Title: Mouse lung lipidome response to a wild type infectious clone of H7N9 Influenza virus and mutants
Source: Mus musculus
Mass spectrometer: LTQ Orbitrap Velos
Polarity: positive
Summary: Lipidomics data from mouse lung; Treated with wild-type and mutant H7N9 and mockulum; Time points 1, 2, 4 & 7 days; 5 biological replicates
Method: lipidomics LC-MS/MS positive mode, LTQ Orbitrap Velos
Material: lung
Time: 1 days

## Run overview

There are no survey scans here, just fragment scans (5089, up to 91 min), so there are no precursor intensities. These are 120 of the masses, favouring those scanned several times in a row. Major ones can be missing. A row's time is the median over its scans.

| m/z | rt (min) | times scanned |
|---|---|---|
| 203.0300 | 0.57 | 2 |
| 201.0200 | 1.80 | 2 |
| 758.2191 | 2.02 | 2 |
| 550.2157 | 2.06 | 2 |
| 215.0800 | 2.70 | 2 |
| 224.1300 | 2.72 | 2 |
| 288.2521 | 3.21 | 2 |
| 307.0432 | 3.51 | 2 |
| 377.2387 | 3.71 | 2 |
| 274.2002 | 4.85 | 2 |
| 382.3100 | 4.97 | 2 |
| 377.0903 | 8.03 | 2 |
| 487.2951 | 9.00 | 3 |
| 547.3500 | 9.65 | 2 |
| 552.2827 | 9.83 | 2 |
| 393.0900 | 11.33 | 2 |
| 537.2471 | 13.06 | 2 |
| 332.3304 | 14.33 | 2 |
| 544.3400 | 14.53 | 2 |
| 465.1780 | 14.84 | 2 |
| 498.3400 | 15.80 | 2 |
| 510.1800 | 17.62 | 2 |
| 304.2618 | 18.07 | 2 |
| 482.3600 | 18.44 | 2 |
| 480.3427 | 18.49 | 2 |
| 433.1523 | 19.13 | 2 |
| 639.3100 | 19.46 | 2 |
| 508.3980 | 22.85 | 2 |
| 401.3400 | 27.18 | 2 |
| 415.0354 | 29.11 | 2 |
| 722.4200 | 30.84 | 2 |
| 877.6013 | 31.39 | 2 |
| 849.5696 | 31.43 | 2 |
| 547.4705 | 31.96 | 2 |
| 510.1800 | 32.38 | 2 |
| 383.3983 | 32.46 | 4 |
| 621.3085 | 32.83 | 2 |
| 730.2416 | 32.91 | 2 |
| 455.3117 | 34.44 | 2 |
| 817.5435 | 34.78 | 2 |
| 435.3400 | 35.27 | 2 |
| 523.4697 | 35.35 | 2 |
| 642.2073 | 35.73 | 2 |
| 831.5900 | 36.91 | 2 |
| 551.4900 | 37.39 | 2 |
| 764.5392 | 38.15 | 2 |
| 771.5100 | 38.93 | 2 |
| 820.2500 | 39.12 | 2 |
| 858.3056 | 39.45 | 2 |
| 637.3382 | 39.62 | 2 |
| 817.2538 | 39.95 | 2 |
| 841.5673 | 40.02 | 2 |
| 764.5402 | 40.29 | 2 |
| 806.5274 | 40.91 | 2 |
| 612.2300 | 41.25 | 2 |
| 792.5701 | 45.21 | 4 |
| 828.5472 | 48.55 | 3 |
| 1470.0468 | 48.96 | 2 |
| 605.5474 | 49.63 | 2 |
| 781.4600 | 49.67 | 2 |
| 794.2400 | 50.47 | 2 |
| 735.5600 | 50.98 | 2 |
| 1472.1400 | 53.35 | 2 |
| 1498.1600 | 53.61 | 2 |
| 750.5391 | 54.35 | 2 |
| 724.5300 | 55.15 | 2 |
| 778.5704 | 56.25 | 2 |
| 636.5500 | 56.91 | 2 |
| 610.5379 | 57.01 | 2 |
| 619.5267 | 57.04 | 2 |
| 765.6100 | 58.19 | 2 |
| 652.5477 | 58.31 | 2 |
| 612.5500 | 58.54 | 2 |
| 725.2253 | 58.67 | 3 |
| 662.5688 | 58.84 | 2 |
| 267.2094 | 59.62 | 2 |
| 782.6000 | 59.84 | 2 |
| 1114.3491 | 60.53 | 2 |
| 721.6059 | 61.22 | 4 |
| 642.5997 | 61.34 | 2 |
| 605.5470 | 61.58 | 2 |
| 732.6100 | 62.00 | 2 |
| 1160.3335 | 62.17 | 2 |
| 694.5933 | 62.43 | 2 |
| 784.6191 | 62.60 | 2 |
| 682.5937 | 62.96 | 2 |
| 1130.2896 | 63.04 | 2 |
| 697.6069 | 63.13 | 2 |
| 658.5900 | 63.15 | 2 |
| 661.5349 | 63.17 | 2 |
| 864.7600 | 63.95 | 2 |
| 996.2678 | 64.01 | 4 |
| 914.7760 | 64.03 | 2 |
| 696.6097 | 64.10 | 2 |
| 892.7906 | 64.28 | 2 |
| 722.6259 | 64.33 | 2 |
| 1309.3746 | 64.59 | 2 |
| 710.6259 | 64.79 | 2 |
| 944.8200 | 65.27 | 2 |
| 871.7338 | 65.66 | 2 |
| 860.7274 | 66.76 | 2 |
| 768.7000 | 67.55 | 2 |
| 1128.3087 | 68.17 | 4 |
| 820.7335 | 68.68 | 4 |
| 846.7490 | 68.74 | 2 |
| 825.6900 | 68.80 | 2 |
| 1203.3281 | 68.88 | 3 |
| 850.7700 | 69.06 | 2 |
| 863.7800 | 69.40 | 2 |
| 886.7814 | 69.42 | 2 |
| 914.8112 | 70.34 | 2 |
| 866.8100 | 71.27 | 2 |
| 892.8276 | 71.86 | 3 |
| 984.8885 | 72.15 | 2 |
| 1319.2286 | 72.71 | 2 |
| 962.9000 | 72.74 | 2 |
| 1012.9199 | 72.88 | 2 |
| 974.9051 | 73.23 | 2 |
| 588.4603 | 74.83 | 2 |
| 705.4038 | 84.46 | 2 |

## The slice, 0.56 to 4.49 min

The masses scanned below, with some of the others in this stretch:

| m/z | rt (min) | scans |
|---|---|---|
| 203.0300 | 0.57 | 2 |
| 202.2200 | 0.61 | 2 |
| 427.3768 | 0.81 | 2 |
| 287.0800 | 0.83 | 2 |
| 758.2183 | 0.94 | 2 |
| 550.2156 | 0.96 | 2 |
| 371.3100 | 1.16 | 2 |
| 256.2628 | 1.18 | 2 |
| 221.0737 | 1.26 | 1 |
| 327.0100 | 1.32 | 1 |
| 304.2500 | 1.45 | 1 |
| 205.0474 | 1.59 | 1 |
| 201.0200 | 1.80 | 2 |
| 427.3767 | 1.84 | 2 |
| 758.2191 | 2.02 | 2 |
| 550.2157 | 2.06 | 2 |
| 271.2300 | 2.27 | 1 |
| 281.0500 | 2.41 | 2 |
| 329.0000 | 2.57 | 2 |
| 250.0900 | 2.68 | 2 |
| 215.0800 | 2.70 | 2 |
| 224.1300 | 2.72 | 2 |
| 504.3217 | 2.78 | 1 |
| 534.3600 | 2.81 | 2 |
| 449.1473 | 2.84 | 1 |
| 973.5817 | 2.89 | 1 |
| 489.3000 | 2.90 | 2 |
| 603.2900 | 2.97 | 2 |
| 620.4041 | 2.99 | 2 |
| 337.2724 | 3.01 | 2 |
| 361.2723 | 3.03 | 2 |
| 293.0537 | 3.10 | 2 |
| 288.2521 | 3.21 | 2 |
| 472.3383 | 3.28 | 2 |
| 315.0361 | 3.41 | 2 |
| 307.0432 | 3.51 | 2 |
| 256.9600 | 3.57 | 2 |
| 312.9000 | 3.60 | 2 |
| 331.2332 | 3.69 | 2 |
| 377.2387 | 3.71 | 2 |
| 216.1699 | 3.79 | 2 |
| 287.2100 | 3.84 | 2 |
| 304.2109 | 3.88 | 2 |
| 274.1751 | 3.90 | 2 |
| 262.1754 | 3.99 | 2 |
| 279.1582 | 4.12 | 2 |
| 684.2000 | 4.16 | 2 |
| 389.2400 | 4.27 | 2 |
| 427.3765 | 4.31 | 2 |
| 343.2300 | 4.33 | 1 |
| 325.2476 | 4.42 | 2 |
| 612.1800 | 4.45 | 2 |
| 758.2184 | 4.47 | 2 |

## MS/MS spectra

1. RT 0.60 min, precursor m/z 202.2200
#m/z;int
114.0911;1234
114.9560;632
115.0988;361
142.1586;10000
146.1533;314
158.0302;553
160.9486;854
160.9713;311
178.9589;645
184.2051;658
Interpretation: Formula: undetermined. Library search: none.

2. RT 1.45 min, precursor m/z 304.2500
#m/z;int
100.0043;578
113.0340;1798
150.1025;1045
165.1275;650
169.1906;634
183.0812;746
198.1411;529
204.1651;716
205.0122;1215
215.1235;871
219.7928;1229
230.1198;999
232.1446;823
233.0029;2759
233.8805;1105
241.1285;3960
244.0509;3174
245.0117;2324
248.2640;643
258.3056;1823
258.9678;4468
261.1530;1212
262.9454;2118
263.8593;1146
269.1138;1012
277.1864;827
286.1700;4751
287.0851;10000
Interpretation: Formula: undetermined. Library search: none.

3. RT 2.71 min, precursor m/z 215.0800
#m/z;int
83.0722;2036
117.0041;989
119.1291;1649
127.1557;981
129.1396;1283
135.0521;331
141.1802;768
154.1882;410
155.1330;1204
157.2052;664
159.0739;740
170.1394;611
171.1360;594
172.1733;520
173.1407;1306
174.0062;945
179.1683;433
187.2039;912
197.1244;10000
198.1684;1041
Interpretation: Low-mass fragments fit 119.1291 C4H15N4+. Formula: undetermined. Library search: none.

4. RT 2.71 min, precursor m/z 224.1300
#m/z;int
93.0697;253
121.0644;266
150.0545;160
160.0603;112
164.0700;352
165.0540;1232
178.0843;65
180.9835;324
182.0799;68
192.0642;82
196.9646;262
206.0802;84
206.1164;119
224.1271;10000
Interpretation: Formula: undetermined. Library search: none.

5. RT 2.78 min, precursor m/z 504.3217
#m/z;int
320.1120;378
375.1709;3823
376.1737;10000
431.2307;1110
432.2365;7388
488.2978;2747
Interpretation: Best ion formula, uncertain: C29H47NO4P+. This ion alone may not settle the call. Much of the strong signal is not assigned to this ion.

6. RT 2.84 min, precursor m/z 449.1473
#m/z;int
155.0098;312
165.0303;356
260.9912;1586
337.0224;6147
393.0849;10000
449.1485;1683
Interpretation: Tentatively CC(C)(C)c1ccc(OP2(=O)OCC3(COP(=O)(O)OC3)CO2)c(C(C)(C)C)c1 (C19H30O8P2, [M+H]+).
Fragment ions: 260.9912 C5H11O8P2+ (C14H20 lost) | 337.0224 C11H15O8P2+ (C8H16 lost) | 393.0849 C15H23O8P2+ (C4H8 lost) | 449.1485 precursor
Candidates for C19H30O8P2 [M+H]+, with the chance of each: CC(C)(C)c1ccc(OP2(=O)OCC3(COP(=O)(O)OC3)CO2)c(C(C)(C)C)c1 (0.50) | none of these (0.50)

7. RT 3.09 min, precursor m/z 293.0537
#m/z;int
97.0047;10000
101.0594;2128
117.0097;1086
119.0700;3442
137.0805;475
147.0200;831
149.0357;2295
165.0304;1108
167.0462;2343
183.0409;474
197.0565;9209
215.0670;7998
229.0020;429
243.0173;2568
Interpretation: Low-mass fragments fit 119.0700 C5H11O3+, 101.0594 C5H9O2+. Formula candidates: C7H19O8P2+ 0.42; C12H15NaO5P+ 0.12. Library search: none.

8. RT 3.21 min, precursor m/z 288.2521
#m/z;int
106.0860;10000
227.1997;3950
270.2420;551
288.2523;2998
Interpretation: [M+H]+ of C16H33NO3; probably Lauryl diethanolamide, CCCCCCCCCCCC(=O)N(CCO)CCO or a near isomer. Class: Fatty Acyls.
Fragment ions: 106.0860 C4H12NO2+ (C12H22O lost) | 227.1997 C14H27O2+ (C2H7NO lost) | 270.2420 C16H32NO2+ (H2O lost) | 288.2523 precursor
Candidates for C16H33NO3 [M+H]+, with the chance of each: Lauryl diethanolamide, CCCCCCCCCCCC(=O)N(CCO)CCO (0.43) | none of these (0.57)

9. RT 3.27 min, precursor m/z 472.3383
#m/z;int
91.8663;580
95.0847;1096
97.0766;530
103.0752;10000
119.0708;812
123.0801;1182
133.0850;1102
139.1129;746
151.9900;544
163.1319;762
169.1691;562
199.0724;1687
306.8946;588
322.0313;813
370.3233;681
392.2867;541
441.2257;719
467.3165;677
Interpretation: Low-mass fragments fit 169.1691 C10H21N2+, 163.1319 C8H19O3+, 123.0801 C8H11O+, 103.0752 C5H11O2+, 95.0847 C7H11+. Formula: undetermined. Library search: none.

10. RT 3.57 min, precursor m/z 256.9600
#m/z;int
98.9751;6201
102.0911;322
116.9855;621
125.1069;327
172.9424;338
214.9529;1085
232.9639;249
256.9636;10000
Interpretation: Reads as inorganic or metal-containing ion.

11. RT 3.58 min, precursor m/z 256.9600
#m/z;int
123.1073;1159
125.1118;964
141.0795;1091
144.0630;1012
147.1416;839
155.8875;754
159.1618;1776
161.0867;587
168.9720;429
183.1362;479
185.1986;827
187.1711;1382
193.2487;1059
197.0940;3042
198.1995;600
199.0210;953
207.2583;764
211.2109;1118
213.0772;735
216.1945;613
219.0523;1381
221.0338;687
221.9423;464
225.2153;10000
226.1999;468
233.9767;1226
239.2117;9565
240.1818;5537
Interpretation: Reads as inorganic or metal-containing ion. A better scan would help confirm this.

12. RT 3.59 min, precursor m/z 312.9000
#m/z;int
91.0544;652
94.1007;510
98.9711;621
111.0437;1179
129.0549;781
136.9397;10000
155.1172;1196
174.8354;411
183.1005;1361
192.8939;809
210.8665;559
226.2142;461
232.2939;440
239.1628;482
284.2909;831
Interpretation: Reads as inorganic or metal-containing ion.

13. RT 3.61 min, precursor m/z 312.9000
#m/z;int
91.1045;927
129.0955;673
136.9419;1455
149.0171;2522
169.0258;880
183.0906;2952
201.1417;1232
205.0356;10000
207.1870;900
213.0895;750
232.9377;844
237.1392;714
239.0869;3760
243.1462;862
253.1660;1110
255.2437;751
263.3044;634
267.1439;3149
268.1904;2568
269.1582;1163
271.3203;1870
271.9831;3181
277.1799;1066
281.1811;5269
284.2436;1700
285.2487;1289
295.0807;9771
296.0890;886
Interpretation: Reads as inorganic or metal-containing ion. A better scan would help confirm this.

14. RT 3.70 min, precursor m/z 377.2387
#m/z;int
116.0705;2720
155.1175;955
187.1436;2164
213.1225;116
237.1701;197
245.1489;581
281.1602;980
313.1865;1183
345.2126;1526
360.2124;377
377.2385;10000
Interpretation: Tentatively COC(=O)NCCCNCCCCN(CCCNC(=O)OC)C(=O)OC (C16H32N4O6, [M+H]+).
Fragment ions: 116.0705 C5H10NO2+ | 155.1175 C8H15N2O+ | 187.1436 C9H19N2O2+ (C7H14N2O4 lost) | 213.1225 C10H17N2O3+ (C6H16N2O3 lost) | 237.1701 C11H25O5+ (C5H8N4O lost) | 245.1489 C11H21N2O4+ (C5H12N2O2 lost) | 281.1602 C13H21N4O3+ | 313.1865 C14H25N4O4+ | 345.2126 C15H29N4O5+ (CH4O lost) | 360.2124 C16H30N3O6+ (NH3 lost) | 377.2385 precursor
Candidates for C16H32N4O6 [M+H]+, with the chance of each: COC(=O)NCCCNCCCCN(CCCNC(=O)OC)C(=O)OC (0.70) | none of these (0.30)

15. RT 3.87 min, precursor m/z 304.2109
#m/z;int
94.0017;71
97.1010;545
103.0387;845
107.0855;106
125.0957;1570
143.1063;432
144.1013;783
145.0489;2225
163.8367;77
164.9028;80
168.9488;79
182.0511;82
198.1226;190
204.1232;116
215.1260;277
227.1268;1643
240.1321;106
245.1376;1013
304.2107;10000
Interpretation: Tentatively the lipid CAR 8:0;O (C15H29NO5, [M+H]+).
Fragment ions: 97.1010 C7H13+ | 103.0387 C4H7O3+ | 107.0855 C8H11+ | 125.0957 C8H13O+ (C7H17NO4 lost) | 143.1063 C8H15O2+ (C7H15NO3 lost) | 144.1013 C7H14NO2+ (C8H16O3 lost) | 145.0489 C6H9O4+ (C9H21NO lost) | 204.1232 C9H18NO4+ (C6H12O lost) | 227.1268 C12H19O4+ | 245.1376 C12H21O5+ (C3H9N lost) | 304.2107 precursor

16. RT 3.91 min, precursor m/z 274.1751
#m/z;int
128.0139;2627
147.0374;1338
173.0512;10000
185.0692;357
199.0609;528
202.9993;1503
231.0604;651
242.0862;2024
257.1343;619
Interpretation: Best ion formula, uncertain: C12H24N3O4+. A better scan would help confirm this. Much of the strong signal is not assigned to this ion.

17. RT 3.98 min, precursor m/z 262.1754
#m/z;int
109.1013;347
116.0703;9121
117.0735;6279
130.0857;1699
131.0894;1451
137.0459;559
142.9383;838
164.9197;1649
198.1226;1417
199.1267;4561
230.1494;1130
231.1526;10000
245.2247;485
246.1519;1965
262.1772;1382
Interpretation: Neutral losses: CH4O to 230.1494. Low-mass fragments fit 116.0703 C5H10NO2+. Formula: undetermined. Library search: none.

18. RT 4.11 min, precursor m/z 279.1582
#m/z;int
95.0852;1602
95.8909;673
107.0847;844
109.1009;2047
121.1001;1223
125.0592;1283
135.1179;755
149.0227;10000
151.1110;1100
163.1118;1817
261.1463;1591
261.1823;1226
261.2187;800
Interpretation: Likely formula C16H22O4 ([M+H]+, ion C16H23O4+). Class: Benzene and substituted derivatives.
Fragment ions: 95.0852 C7H11+ (C9H12O4 lost) | 107.0847 C8H11+ (C8H12O4 lost) | 109.1009 C8H13+ (C8H10O4 lost) | 121.1001 C9H13+ (C7H10O4 lost) | 125.0592 C7H9O2+ (C9H14O2 lost) | 149.0227 C8H5O3+ (C8H18O lost) | 151.1110 C10H15O+ (C6H8O3 lost) | 163.1118 C11H15O+ (C5H8O3 lost)
Candidates for C16H22O4 [M+H]+, with the chance of each: Dibutyl phthalate, CCCCOC(=O)c1ccccc1C(=O)OCCCC (0.20) | none of these (0.80)

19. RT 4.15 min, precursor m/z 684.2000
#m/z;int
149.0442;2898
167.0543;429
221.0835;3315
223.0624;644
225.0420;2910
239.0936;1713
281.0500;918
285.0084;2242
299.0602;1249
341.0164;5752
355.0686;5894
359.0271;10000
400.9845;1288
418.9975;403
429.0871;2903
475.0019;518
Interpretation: Reads as siloxane background ion.

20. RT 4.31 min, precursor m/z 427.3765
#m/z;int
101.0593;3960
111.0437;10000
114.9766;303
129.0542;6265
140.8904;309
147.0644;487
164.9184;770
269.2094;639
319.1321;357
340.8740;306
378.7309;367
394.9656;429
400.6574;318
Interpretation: Likely formula C26H50O4 ([M+H]+, ion C26H51O4+). Class: Fatty Acyls.
Fragment ions: 101.0593 C5H9O2+ | 111.0437 C6H7O2+ | 129.0542 C6H9O3+ | 147.0644 C6H11O4+ | 269.2094 C16H29O3+ (C10H22O lost)
Candidates for C26H50O4 [M+H]+, with the chance of each: bis(8-methylnonyl) hexanedioate, CC(C)CCCCCCCOC(=O)CCCCC(=O)OCCCCCCCC(C)C (0.21) | didecyl hexanedioate, CCCCCCCCCCOC(=O)CCCCC(=O)OCCCCCCCCCC (0.08) | bis(5-methyl-2-propan-2-ylhexyl) hexanedioate, CC(C)CCC(COC(=O)CCCCC(=O)OCC(CCC(C)C)C(C)C)C(C)C (0.03) | none of these (0.68)

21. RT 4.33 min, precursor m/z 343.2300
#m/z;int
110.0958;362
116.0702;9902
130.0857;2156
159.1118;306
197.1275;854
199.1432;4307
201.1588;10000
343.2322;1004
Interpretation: Best ion formula, uncertain: C16H31N4O4+.
Fragment ions: 116.0702 C5H10NO2+ | 130.0857 C6H12NO2+ | 197.1275 C10H17N2O2+ (C6H14N2O2 lost) | 199.1432 C10H19N2O2+ (C6H12N2O2 lost) | 201.1588 C10H21N2O2+ (C6H10N2O2 lost) | 343.2322 precursor

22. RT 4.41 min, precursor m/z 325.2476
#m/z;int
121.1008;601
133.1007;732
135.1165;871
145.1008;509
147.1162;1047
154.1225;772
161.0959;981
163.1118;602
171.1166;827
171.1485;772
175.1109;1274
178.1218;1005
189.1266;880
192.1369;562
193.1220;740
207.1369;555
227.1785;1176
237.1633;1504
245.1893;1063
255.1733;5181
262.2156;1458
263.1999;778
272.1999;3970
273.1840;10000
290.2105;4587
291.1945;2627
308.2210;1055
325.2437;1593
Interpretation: Best ion formula, uncertain: C18H33N2O3+. A better scan would help confirm this.

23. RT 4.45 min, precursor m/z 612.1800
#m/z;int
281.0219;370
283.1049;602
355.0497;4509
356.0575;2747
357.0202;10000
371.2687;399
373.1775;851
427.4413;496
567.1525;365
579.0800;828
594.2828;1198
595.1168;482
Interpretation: Formula candidates: C29H30N3O12+ 0.11. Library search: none.

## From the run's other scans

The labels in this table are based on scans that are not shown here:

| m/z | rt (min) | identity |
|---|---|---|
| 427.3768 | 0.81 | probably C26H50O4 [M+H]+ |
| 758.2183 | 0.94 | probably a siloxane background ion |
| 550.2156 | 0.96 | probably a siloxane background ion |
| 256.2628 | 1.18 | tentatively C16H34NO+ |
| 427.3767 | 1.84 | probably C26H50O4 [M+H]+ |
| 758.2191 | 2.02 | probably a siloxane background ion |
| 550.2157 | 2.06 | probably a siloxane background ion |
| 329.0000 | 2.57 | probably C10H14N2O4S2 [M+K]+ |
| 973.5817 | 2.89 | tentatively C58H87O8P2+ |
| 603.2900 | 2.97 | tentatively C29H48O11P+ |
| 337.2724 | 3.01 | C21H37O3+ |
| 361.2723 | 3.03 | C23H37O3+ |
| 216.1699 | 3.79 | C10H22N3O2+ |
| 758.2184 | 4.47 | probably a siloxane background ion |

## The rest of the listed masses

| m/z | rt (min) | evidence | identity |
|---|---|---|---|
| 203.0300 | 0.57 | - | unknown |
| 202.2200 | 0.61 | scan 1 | unknown |
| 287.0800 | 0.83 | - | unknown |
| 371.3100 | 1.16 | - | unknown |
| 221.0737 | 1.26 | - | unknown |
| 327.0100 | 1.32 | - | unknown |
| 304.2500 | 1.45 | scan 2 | unknown |
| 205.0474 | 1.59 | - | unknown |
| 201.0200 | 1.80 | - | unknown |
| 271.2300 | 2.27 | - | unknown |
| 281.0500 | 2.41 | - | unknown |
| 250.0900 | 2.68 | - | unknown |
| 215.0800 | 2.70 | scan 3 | unknown |
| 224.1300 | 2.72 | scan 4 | unknown |
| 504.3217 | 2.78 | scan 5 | tentatively C29H47NO4P+ (the spectrum may be mixed) |
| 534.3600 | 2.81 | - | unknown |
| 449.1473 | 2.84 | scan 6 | tentatively CC(C)(C)c1ccc(OP2(=O)OCC3(COP(=O)(O)OC3)CO2)c(C(C)(C)C)c1, C19H30O8P2 [M+H]+, usually a lab contaminant |
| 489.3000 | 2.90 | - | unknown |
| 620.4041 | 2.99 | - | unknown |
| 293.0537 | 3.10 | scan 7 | unknown |
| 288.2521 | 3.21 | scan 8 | likely Lauryl diethanolamide or an isomer, C16H33NO3 [M+H]+, usually a lab contaminant |
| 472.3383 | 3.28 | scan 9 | unknown |
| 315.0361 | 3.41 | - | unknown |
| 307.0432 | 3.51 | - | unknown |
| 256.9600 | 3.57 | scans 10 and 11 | probably an inorganic or metal-containing ion |
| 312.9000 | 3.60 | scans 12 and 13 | probably an inorganic or metal-containing ion |
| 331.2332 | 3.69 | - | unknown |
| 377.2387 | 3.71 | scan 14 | tentatively COC(=O)NCCCNCCCCN(CCCNC(=O)OC)C(=O)OC, C16H32N4O6 [M+H]+ |
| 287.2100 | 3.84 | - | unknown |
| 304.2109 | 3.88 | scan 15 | tentatively CAR 8:0;O, C15H29NO5 [M+H]+ |
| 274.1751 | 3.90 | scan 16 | tentatively C12H24N3O4+ (the spectrum may be mixed) |
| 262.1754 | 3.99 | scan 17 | unknown |
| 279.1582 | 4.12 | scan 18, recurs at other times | probably C16H22O4 [M+H]+ (perhaps background, or a peak's tail) |
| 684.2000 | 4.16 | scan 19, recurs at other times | probably a siloxane background ion (perhaps background, or a peak's tail) |
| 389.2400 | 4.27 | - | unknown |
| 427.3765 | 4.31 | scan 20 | probably C26H50O4 [M+H]+ |
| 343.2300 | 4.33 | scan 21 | tentatively C16H31N4O4+ |
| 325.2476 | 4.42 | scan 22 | tentatively C18H33N2O3+ |
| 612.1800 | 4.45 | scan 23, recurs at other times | unknown (perhaps background, or a peak's tail) |